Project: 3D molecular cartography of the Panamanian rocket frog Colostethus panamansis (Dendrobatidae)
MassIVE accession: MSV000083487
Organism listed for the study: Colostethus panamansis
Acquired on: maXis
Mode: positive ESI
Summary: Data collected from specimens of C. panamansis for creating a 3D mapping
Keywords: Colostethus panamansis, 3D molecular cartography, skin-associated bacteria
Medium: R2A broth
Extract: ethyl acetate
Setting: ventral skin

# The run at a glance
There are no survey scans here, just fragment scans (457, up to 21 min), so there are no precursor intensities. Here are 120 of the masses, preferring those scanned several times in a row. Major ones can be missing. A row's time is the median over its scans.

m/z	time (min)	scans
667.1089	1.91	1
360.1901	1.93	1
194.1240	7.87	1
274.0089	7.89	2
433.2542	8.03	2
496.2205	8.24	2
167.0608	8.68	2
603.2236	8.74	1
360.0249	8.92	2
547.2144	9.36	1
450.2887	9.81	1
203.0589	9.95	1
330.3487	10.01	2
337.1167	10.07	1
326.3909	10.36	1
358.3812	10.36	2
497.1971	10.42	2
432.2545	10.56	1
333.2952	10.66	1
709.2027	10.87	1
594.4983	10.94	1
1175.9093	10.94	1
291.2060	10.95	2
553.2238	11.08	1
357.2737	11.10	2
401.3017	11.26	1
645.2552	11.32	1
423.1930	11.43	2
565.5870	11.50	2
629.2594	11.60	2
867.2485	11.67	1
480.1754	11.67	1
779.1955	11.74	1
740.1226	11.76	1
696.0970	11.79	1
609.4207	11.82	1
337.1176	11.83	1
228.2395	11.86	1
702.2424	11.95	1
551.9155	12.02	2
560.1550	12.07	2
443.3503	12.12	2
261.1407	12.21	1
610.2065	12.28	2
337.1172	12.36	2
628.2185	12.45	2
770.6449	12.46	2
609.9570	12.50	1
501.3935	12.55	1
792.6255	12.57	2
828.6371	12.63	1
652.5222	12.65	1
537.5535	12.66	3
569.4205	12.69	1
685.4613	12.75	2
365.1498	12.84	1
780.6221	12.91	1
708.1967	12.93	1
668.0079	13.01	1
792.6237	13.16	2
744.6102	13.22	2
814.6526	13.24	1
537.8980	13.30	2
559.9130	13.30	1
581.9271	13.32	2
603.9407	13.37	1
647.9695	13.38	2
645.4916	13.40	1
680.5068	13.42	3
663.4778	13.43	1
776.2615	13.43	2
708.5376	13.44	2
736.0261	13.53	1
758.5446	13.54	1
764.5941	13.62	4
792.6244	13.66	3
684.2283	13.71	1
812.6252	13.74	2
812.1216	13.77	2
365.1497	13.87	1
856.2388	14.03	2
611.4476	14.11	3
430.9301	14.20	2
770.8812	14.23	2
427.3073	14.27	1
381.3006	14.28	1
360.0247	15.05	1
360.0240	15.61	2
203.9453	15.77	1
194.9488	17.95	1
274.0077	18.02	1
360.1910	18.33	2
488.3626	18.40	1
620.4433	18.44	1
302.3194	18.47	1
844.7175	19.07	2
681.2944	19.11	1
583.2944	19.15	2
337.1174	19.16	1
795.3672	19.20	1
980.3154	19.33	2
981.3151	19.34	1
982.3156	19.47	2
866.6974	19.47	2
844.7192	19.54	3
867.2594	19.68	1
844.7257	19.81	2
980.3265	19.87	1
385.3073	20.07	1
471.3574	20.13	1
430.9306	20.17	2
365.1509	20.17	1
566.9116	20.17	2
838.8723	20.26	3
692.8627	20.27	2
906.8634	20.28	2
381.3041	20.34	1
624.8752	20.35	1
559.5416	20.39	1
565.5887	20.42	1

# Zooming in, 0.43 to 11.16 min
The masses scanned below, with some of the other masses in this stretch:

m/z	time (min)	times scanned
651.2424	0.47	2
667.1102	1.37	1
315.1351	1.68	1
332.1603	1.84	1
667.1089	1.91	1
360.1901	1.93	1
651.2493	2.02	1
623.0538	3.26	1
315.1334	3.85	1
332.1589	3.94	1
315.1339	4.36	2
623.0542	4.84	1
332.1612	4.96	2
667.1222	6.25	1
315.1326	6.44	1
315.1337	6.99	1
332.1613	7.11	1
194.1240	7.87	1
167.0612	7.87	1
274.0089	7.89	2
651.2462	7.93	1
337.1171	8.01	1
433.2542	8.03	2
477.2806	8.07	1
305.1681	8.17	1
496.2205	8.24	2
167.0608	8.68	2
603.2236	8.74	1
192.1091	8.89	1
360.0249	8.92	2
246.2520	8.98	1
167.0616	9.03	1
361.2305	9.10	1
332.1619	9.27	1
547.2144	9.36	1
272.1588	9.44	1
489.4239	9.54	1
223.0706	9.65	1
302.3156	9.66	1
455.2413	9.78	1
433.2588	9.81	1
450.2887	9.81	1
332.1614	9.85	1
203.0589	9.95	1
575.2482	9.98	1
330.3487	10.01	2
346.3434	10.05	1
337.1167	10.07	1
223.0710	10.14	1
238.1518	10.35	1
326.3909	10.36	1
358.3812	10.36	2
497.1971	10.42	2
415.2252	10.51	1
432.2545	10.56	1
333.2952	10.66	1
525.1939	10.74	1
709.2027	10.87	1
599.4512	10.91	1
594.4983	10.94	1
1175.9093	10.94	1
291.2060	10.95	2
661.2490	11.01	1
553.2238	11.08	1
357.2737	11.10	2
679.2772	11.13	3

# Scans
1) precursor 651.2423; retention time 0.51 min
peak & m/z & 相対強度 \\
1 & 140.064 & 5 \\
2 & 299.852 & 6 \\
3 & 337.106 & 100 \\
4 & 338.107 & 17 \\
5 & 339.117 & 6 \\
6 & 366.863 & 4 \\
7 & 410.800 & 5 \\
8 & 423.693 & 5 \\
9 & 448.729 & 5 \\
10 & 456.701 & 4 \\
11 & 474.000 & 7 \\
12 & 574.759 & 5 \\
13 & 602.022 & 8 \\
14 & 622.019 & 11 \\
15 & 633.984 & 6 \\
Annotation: Formula candidates: C35H39O12+, score 0.11.

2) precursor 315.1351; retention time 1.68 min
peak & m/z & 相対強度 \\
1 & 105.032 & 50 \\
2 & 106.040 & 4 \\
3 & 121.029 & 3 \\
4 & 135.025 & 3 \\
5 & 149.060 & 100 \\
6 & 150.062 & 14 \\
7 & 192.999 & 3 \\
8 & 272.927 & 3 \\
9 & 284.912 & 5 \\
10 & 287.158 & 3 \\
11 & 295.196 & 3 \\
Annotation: Formula candidates: C17H19N2O4+, score 0.37.

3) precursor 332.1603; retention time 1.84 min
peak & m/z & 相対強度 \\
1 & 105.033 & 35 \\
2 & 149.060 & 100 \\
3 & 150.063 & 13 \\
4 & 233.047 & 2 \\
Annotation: Assigned ions: 149.060 C9H9O2+, 105.033 C7H5O+. Likely formula C16H23ClO4 ([M+NH4]+, ion C16H27ClNO4+).
Candidates for C16H23ClO4 [M+NH4]+, with the chance of each:
  O=C(OCCOCCOCCCCCCl)c1ccccc1 (in silico) (0.21)
  not listed (0.79)

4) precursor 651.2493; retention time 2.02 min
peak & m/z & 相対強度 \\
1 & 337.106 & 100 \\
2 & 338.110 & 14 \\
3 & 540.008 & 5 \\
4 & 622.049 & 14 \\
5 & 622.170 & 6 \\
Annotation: Formula candidates: C28H43O17+, score 0.13.

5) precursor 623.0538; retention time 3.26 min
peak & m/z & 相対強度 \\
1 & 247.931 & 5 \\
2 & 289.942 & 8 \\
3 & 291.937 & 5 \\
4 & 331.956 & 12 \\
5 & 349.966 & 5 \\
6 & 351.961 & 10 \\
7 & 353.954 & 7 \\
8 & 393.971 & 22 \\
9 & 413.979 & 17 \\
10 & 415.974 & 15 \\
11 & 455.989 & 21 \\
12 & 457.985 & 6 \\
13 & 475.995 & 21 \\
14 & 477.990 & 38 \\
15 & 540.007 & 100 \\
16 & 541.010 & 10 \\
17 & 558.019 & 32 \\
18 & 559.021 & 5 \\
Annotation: Formula candidates: C17H25N2O19P2+, score 0.10.

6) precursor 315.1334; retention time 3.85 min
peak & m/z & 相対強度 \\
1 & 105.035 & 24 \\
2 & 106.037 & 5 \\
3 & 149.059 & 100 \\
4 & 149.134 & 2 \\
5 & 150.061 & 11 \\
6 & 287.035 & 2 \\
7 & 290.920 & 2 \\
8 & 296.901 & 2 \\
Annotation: Ion formula probably C16H24ClO4+. This ion alone may not settle the call.

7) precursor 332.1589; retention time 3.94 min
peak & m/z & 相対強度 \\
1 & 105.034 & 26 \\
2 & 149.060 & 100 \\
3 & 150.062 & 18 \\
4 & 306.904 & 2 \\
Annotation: Formula candidates: C17H22N3O4+, score 0.13.

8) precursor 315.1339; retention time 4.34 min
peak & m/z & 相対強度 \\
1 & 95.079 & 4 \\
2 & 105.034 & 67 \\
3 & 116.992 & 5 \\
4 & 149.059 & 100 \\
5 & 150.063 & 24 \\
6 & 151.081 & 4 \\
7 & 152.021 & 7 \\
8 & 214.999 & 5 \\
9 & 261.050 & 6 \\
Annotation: Formula candidates: C17H19N2O4+, score 0.59. If right, neutral C17H18N2O4, [M+H]+.

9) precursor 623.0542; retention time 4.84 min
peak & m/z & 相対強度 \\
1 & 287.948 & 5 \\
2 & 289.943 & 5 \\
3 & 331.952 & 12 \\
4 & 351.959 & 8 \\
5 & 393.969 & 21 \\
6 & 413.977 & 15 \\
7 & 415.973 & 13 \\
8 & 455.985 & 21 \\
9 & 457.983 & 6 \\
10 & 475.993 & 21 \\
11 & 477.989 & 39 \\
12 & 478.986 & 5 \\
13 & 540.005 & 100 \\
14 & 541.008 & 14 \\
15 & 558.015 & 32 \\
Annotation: Formula candidates: C17H25N2O19P2+, score 0.11.

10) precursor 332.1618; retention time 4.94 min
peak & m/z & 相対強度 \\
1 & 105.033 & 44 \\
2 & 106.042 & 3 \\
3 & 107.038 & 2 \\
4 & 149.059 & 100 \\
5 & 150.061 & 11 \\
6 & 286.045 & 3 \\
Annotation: Formula candidates: C15H27NO5P+, score 0.26.

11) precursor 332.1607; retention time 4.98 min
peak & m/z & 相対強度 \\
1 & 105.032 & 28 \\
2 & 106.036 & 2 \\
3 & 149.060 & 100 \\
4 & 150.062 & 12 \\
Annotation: Ion formula probably C16H27ClNO4+. This spectrum alone may not be enough to confirm it.
Candidates for C16H23ClO4 [M+NH4]+, with the chance of each:
  O=C(OCCOCCOCCCCCCl)c1ccccc1 (in silico) (0.14)
  not listed (0.86)

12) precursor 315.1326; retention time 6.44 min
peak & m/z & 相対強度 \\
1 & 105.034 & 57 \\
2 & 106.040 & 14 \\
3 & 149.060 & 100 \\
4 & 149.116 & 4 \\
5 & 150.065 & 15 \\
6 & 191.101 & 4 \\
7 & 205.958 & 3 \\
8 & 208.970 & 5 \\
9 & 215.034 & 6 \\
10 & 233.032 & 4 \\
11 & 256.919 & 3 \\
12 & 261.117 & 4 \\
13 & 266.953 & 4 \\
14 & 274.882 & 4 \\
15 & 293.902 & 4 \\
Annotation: Formula candidates: C17H19N2O4+, score 0.35.

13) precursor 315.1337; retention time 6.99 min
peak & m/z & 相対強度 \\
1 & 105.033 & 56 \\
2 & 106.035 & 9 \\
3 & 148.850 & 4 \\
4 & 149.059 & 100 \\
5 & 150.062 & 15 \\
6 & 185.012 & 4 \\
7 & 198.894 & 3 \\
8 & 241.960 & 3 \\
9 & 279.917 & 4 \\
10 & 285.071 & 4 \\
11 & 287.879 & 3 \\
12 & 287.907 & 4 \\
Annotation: Formula candidates: C17H19N2O4+, score 0.55. If right, neutral C17H18N2O4, [M+H]+. Assuming C17H19N2O4+: assigned product ions: 149.059 C9H9O2+, 105.033 C7H5O+.

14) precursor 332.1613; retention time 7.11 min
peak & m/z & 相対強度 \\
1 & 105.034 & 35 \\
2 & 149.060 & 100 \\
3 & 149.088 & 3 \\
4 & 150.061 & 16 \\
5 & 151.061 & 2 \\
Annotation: Likely formula C16H23ClO4 ([M+NH4]+, ion C16H27ClNO4+).
Candidates for C16H23ClO4 [M+NH4]+, with the chance of each:
  O=C(OCCOCCOCCCCCCl)c1ccccc1 (in silico) (0.21)
  not listed (0.79)

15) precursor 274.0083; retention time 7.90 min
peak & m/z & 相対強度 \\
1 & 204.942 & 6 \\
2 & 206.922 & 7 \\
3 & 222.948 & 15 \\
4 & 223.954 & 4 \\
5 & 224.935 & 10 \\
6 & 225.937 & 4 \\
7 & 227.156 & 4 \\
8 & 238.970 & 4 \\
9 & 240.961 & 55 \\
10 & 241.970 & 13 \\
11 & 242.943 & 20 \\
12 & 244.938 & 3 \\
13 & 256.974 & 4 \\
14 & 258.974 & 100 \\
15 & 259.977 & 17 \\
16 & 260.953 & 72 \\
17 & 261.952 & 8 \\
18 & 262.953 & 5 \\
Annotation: Likely inorganic or metal-containing ion.

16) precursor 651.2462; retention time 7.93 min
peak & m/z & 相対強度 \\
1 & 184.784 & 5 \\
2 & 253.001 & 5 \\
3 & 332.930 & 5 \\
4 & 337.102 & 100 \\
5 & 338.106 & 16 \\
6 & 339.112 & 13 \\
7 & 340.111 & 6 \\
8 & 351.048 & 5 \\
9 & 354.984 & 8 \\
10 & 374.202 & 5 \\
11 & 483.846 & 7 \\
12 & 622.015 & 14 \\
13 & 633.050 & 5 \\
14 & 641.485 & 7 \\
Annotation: Formula candidates: C35H39O12+, score 0.16.

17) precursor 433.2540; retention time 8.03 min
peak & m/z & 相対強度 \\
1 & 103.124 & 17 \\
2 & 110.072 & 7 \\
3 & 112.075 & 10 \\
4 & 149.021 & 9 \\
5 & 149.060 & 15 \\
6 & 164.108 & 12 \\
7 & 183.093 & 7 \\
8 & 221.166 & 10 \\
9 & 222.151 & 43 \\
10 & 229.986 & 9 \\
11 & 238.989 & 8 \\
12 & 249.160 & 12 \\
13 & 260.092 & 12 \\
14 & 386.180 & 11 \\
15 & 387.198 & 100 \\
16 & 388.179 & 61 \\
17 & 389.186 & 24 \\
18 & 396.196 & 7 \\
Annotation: By mass alone: 103.124 C5H15N2+. Formula candidates: C20H37N2O8+, score 0.14.

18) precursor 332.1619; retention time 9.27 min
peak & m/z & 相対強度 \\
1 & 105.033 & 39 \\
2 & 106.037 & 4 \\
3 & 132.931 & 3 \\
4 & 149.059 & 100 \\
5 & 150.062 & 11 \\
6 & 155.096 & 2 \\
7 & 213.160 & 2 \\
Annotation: Formula candidates: C17H22N3O4+, score 0.24.

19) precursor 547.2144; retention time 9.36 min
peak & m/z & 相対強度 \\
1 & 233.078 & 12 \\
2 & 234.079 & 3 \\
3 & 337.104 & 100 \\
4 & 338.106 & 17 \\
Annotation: Formula candidates: C23H35N2O13+, score 0.09.

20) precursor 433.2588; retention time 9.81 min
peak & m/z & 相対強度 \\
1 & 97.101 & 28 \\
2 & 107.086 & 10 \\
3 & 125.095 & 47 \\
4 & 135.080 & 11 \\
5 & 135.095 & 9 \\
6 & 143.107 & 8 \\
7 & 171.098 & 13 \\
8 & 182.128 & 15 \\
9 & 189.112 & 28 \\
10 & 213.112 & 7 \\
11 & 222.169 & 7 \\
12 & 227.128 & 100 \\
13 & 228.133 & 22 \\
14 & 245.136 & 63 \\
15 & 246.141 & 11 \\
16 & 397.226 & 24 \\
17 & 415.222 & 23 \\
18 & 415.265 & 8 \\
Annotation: By mass alone: 107.086 C8H11+, 97.101 C7H13+.

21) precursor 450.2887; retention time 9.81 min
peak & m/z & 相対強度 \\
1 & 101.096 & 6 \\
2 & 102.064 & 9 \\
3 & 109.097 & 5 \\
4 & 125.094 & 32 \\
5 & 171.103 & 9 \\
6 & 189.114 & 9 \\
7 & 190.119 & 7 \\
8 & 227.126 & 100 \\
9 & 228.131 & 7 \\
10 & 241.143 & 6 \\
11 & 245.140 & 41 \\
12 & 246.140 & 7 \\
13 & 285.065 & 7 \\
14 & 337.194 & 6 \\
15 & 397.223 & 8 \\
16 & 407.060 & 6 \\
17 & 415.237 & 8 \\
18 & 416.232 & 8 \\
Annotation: Formula candidates: C22H44NO6S+, score 0.16.

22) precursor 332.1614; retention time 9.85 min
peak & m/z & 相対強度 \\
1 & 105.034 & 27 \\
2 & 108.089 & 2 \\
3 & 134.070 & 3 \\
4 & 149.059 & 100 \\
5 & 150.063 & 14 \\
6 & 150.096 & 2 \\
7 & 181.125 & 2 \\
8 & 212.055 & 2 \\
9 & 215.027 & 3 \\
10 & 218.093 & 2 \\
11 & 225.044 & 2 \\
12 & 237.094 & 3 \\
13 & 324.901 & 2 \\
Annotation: Ion formula probably C16H27ClNO4+. This spectrum alone may not be enough to confirm it.
Candidates for C16H23ClO4 [M+NH4]+, with the chance of each:
  O=C(OCCOCCOCCCCCCl)c1ccccc1 (in silico) (0.10)
  not listed (0.90)

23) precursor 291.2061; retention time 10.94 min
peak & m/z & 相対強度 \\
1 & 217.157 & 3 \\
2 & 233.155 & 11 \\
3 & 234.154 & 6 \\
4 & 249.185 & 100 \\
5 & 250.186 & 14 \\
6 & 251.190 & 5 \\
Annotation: Formula candidates: C17H27N2O2+, score 0.38.

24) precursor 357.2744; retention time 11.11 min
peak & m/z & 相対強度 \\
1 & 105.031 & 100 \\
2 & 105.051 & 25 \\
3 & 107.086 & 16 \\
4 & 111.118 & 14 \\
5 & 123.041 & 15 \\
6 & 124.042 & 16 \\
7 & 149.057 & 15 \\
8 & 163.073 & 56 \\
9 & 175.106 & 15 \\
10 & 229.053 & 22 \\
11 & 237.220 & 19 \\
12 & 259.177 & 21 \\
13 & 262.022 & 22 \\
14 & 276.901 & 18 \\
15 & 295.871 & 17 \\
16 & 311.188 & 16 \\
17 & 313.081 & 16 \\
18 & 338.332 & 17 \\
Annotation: By mass alone: 111.118 C8H15+, 107.086 C8H11+. Formula candidates: C19H37N2O4+, score 0.20.

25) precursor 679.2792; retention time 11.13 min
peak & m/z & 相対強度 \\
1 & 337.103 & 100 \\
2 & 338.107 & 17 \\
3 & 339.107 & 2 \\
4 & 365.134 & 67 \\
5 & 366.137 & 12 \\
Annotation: Formula candidates: C30H47O17+, score 0.34; C37H43O12+, score 0.15.

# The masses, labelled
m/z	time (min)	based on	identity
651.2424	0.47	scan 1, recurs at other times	unassigned (perhaps background, or a peak's tail)
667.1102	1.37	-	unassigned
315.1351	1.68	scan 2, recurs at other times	unassigned (perhaps background, or a peak's tail)
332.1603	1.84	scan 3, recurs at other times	probably C16H23ClO4 [M+NH4]+ (perhaps background, or a peak's tail)
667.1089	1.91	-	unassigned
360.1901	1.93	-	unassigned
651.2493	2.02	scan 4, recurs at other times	unassigned (perhaps background, or a peak's tail)
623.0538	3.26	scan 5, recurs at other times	unassigned (perhaps background, or a peak's tail)
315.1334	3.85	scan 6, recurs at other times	tentatively C16H24ClO4+ (perhaps background, or a peak's tail)
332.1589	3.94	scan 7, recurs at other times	unassigned (perhaps background, or a peak's tail)
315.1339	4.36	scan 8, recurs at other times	unassigned (perhaps background, or a peak's tail)
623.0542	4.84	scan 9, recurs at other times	unassigned (perhaps background, or a peak's tail)
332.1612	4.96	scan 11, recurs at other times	tentatively C16H27ClNO4+ (perhaps background, or a peak's tail)
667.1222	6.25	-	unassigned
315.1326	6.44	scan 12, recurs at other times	unassigned (perhaps background, or a peak's tail)
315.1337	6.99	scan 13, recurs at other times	unassigned (perhaps background, or a peak's tail)
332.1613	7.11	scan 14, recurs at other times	probably C16H23ClO4 [M+NH4]+ (perhaps background, or a peak's tail)
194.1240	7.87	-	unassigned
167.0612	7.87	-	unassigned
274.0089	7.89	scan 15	probably an inorganic or metal-containing ion
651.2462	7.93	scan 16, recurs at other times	unassigned (perhaps background, or a peak's tail)
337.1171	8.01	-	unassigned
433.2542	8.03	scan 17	unassigned
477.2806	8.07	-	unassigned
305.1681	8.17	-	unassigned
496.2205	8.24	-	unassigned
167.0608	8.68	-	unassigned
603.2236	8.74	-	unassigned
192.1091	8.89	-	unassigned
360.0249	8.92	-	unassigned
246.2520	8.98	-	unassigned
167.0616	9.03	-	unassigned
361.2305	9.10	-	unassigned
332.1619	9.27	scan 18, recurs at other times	unassigned (perhaps background, or a peak's tail)
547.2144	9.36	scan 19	unassigned
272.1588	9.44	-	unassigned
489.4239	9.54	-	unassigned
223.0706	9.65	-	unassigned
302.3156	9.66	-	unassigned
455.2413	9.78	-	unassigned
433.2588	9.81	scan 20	unassigned
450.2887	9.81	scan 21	unassigned
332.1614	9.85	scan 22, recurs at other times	tentatively C16H27ClNO4+ (perhaps background, or a peak's tail)
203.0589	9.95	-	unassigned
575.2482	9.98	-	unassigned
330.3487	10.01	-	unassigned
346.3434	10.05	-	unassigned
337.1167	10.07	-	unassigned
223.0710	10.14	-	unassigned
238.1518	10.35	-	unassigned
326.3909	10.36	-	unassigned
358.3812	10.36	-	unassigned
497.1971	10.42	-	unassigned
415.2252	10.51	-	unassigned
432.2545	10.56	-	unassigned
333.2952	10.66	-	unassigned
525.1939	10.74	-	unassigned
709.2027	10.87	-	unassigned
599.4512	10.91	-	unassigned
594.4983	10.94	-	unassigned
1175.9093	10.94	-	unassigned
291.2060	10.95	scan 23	unassigned
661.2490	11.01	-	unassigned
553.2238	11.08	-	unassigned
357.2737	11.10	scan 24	unassigned
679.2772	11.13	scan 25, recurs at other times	unassigned (perhaps background, or a peak's tail)